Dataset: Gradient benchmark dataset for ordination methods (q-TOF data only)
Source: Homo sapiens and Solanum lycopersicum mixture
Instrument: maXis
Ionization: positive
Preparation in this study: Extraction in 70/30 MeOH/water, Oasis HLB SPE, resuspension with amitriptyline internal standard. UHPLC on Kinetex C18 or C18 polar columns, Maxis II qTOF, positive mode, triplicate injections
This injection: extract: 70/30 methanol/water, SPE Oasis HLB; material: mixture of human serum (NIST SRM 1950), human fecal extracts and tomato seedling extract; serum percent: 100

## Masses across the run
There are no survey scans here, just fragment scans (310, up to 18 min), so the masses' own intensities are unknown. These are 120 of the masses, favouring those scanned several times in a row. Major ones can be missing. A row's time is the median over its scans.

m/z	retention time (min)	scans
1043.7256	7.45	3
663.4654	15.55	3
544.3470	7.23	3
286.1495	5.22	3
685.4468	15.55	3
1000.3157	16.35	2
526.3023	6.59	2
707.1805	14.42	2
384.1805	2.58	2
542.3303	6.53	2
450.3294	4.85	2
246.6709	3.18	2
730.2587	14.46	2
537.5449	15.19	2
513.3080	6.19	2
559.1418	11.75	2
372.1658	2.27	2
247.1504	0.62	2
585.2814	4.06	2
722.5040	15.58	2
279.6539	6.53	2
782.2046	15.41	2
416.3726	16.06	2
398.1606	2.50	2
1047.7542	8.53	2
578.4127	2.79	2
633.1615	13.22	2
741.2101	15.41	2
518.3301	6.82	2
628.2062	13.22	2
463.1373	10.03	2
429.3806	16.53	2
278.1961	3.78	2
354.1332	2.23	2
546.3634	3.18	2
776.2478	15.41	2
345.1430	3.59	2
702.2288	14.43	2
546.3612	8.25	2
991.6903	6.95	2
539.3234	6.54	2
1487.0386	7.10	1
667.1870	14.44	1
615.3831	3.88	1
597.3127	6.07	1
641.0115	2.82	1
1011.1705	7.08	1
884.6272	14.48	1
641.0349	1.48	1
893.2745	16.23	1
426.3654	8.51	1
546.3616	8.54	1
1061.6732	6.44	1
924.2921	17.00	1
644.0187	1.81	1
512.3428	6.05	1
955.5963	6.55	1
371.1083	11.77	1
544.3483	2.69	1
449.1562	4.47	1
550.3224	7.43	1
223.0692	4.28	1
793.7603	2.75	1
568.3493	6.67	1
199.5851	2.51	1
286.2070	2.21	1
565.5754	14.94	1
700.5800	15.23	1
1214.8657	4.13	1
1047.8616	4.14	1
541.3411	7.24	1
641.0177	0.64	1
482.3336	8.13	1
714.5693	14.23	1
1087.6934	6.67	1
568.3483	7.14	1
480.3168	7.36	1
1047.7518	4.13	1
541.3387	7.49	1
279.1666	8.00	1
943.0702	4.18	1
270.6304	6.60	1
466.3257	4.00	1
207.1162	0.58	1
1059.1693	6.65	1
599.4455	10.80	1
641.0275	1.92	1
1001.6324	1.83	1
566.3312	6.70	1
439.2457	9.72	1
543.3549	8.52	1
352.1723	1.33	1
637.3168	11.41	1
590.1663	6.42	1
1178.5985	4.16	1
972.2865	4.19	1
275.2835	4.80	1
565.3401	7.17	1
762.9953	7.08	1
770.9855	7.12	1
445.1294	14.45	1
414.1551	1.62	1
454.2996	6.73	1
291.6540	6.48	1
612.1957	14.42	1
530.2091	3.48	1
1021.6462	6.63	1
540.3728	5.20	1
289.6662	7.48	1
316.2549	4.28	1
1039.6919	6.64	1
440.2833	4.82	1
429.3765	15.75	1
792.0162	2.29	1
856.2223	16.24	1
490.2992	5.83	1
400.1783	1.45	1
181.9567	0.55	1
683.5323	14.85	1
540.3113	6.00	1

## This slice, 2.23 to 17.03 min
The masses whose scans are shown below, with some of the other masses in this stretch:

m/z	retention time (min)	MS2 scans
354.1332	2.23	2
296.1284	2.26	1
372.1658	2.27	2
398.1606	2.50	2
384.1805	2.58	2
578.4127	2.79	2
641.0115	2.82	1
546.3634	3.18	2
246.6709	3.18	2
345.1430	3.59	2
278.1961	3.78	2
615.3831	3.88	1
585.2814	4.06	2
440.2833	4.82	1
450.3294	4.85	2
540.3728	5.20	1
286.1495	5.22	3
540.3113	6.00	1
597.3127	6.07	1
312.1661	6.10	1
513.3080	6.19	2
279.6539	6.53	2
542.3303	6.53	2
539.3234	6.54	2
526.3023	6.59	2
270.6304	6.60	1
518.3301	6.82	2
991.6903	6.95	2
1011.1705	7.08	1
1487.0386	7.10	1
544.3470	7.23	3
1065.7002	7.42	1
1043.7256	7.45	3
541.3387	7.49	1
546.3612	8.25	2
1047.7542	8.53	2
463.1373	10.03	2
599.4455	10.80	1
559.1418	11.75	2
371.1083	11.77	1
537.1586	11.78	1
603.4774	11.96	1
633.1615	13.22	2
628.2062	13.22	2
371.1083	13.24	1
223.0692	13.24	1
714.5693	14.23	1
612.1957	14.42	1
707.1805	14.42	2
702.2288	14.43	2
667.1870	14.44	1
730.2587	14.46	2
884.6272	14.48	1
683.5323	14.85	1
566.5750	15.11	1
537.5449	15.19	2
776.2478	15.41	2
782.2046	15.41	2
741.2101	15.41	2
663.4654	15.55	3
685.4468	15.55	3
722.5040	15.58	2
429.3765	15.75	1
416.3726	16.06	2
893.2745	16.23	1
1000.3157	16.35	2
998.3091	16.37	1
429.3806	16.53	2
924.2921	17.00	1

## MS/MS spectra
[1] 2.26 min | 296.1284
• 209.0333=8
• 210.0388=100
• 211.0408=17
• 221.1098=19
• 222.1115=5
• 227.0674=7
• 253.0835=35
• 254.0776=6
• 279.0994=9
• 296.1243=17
Tentative composition C18H18NO3+. Another ion of the same compound would help confirm this. Some main peaks are unassigned, so the spectrum may be mixed.

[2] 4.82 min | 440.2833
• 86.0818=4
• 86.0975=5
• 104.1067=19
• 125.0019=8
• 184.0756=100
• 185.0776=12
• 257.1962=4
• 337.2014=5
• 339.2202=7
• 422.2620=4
Probably LPC 12:0, C20H42NO7P, as [M+H]+. Confidence 0.72.
Fragment ions:
  184.0756: C12H10NO+
  104.1067: C5H14NO+
  86.0975: C5H12N+

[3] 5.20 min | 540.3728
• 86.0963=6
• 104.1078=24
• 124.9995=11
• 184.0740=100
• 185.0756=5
C26H55NO8P+; most likely C26H54NO8P as [M+H]+. No structure assigned. Confidence 0.91.
Fragment ions:
  124.9995: C2H6O4P+
  104.1078: C5H14NO+
  86.0963: C5H12N+

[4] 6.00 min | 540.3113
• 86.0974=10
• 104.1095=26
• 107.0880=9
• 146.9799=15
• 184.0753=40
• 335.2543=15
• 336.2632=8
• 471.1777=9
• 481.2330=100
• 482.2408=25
C26H48NNaO7P+; most likely C26H48NO7P as [M+Na]+. No structure assigned. Confidence 0.94.
Fragment ions:
  481.2330: C23H39NaO7P+ loss of C3H9N
  86.0974: C5H12N+

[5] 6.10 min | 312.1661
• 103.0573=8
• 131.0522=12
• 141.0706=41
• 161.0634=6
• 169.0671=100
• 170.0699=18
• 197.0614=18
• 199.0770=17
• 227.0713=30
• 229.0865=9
Tentative composition C16H26NO3S+. Confidence 0.63.
Fragment ions:
  229.0865: C11H17O3S+ loss of C5H9N
  227.0713: C11H15O3S+ loss of C5H11N
  199.0770: C10H15O2S+
  197.0614: C10H13O2S+
  169.0671: C9H13OS+
  161.0634: C7H13O2S+
  141.0706: C11H9+
  131.0522: C6H11OS+
  103.0573: C5H11S+

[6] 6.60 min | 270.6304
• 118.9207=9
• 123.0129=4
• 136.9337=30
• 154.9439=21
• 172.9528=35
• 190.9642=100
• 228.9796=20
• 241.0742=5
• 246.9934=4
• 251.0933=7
Likely inorganic or metal-containing ion. Confidence 0.80.

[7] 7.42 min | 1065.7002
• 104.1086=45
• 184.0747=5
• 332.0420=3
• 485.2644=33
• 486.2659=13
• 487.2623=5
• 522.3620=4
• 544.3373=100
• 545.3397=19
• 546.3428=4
Ion formula C52H104N2NaO14P2+; adduct and structure open. Some main peaks are unassigned, so the spectrum may be mixed.

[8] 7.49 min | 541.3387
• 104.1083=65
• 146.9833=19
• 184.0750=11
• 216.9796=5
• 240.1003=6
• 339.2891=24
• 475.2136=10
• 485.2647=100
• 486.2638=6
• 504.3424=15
Tentative composition C30H45N4O5+. This spectrum alone may not be enough to confirm it. Some main peaks are unassigned, so the spectrum may be mixed.

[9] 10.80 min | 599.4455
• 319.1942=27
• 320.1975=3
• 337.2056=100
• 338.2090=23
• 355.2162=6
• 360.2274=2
Tentative composition C36H64KO4+. Another ion of the same compound would help confirm this. Some main peaks are unassigned, so the spectrum may be mixed.

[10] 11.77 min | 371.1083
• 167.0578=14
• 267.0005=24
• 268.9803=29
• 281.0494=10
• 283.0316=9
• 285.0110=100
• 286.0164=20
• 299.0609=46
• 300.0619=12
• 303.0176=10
Likely siloxane background ion. Confidence 0.95.

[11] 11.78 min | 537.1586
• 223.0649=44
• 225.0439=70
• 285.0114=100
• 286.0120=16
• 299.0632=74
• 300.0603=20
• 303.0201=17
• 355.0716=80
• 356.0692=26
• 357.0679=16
Likely siloxane background ion. Confidence 0.95.

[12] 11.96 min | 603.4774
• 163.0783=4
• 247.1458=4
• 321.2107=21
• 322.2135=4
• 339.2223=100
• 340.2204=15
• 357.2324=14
Tentative composition C36H68KO4+. Another ion of the same compound would help confirm this. Some main peaks are unassigned, so the spectrum may be mixed.

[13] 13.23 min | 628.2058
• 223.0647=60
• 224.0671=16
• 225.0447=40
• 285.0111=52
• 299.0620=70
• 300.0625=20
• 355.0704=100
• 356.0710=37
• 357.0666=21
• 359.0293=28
Likely siloxane background ion. Confidence 0.95.

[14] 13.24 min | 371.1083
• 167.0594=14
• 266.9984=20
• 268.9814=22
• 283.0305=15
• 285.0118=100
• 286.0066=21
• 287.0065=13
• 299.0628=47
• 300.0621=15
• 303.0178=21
Likely siloxane background ion. Confidence 0.95.

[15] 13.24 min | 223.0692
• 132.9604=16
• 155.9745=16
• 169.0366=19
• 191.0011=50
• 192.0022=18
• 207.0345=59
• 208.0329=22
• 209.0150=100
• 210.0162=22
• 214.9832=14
Probably not a sample metabolite as such: iron adduct ion, FeC10H17NO+. A better scan would help confirm this. Confidence 0.53.

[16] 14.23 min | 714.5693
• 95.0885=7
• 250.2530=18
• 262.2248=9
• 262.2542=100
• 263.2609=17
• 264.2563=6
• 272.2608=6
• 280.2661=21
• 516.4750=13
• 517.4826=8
Tentative composition C44H76NO6+. Another ion of the same compound would help confirm this. Confidence 0.68.
Fragment ions:
  516.4750: C34H62NO2+
  280.2661: C18H34NO+
  272.2608: C16H34NO2+
  262.2542: C18H32N+
  250.2530: C17H32N+

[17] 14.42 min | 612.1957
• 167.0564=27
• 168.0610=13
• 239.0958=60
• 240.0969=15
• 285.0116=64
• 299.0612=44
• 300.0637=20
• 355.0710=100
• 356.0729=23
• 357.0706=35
Likely siloxane background ion. Confidence 0.95.

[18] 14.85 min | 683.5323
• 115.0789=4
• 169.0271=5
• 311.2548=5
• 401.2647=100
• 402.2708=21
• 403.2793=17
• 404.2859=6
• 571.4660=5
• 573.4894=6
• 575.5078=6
Tentative composition C43H71O6+. A better scan would help confirm this. Confidence 0.53.
Fragment ions:
  575.5078: C37H67O4+
  573.4894: C37H65O4+
  571.4660: C37H63O4+
  403.2793: C25H39O4+
  401.2647: C25H37O4+
  311.2548: C19H35O3+

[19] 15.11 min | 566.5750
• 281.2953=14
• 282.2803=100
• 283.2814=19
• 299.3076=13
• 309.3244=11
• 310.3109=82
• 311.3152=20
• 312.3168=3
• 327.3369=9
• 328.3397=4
Tentatively N-[2-(hexadecanoylamino)ethyl]octadecanamide, CCCCCCCCCCCCCCCCCC(=O)NCCNC(=O)CCCCCCCCCCCCCCC or a related isomer (C36H72N2O2, [M+H]+). What was isolated is the M+1 isotope of that ion. Confidence 0.61.

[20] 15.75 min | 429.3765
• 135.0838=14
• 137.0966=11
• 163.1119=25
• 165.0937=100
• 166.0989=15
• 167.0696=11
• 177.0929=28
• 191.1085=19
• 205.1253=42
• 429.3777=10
Tentative composition C29H49O2+. Some main peaks are unassigned, so the spectrum may be mixed.

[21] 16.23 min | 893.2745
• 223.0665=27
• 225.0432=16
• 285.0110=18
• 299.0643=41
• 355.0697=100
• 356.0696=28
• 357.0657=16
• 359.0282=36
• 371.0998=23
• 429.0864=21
Likely siloxane background ion. Confidence 0.95.

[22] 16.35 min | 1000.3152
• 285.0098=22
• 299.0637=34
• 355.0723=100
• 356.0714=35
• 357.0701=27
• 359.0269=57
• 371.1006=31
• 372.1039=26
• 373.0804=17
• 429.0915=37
Likely siloxane background ion. A better scan would help confirm this. Confidence 0.93.

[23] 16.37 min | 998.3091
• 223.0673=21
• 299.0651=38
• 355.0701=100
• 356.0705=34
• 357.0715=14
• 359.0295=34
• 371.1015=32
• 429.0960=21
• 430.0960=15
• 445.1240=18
Likely siloxane background ion. Confidence 0.95.

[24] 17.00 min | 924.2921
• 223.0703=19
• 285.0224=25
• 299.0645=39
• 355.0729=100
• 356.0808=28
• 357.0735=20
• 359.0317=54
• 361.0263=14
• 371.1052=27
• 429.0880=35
Likely siloxane background ion. A better scan would help confirm this. Confidence 0.91.

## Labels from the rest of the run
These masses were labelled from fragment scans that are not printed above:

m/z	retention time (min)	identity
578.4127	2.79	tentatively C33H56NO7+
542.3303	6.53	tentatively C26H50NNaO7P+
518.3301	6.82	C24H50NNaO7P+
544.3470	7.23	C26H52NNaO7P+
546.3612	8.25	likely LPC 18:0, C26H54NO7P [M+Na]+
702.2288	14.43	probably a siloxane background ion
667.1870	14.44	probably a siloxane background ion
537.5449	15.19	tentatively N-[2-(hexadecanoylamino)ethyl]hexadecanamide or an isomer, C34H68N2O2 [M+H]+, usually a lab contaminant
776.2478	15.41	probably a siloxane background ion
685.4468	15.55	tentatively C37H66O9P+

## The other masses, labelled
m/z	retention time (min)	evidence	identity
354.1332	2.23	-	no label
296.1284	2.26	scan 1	tentatively C18H18NO3+ (the spectrum may be mixed)
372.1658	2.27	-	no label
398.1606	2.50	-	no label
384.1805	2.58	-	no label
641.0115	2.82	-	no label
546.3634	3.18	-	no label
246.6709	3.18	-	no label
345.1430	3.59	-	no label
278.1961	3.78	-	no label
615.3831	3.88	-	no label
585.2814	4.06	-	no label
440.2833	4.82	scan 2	likely LPC 12:0, C20H42NO7P [M+H]+, often an added standard
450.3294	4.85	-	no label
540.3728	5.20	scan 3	probably C26H54NO8P [M+H]+
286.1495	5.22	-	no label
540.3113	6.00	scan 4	probably C26H48NO7P [M+Na]+
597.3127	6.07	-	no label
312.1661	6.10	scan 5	tentatively C16H26NO3S+
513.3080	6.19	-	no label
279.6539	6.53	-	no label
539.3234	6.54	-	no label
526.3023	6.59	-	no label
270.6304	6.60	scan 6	probably an inorganic or metal-containing ion
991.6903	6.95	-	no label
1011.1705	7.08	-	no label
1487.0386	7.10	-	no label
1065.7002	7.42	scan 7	probably C52H104N2NaO14P2+ (the spectrum may be mixed)
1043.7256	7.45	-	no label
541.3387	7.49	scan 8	tentatively C30H45N4O5+ (the spectrum may be mixed)
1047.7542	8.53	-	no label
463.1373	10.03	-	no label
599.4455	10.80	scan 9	tentatively C36H64KO4+ (the spectrum may be mixed)
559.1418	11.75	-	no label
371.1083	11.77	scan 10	probably a siloxane background ion
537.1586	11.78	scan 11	probably a siloxane background ion
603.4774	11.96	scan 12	tentatively C36H68KO4+ (the spectrum may be mixed)
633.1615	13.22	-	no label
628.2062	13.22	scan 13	probably a siloxane background ion
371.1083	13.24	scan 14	probably a siloxane background ion
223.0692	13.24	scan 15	probably an iron adduct ion
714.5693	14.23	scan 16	tentatively C44H76NO6+
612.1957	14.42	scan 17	probably a siloxane background ion
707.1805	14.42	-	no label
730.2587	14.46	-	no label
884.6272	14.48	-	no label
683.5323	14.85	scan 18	tentatively C43H71O6+
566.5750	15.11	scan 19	perhaps an isotope peak of C36H73N2O2+
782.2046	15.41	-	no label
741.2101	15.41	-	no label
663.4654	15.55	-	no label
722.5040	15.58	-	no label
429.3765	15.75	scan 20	tentatively C29H49O2+ (the spectrum may be mixed)
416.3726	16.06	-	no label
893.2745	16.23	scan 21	probably a siloxane background ion
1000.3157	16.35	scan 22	probably a siloxane background ion
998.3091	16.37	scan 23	probably a siloxane background ion
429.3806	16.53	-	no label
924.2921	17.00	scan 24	probably a siloxane background ion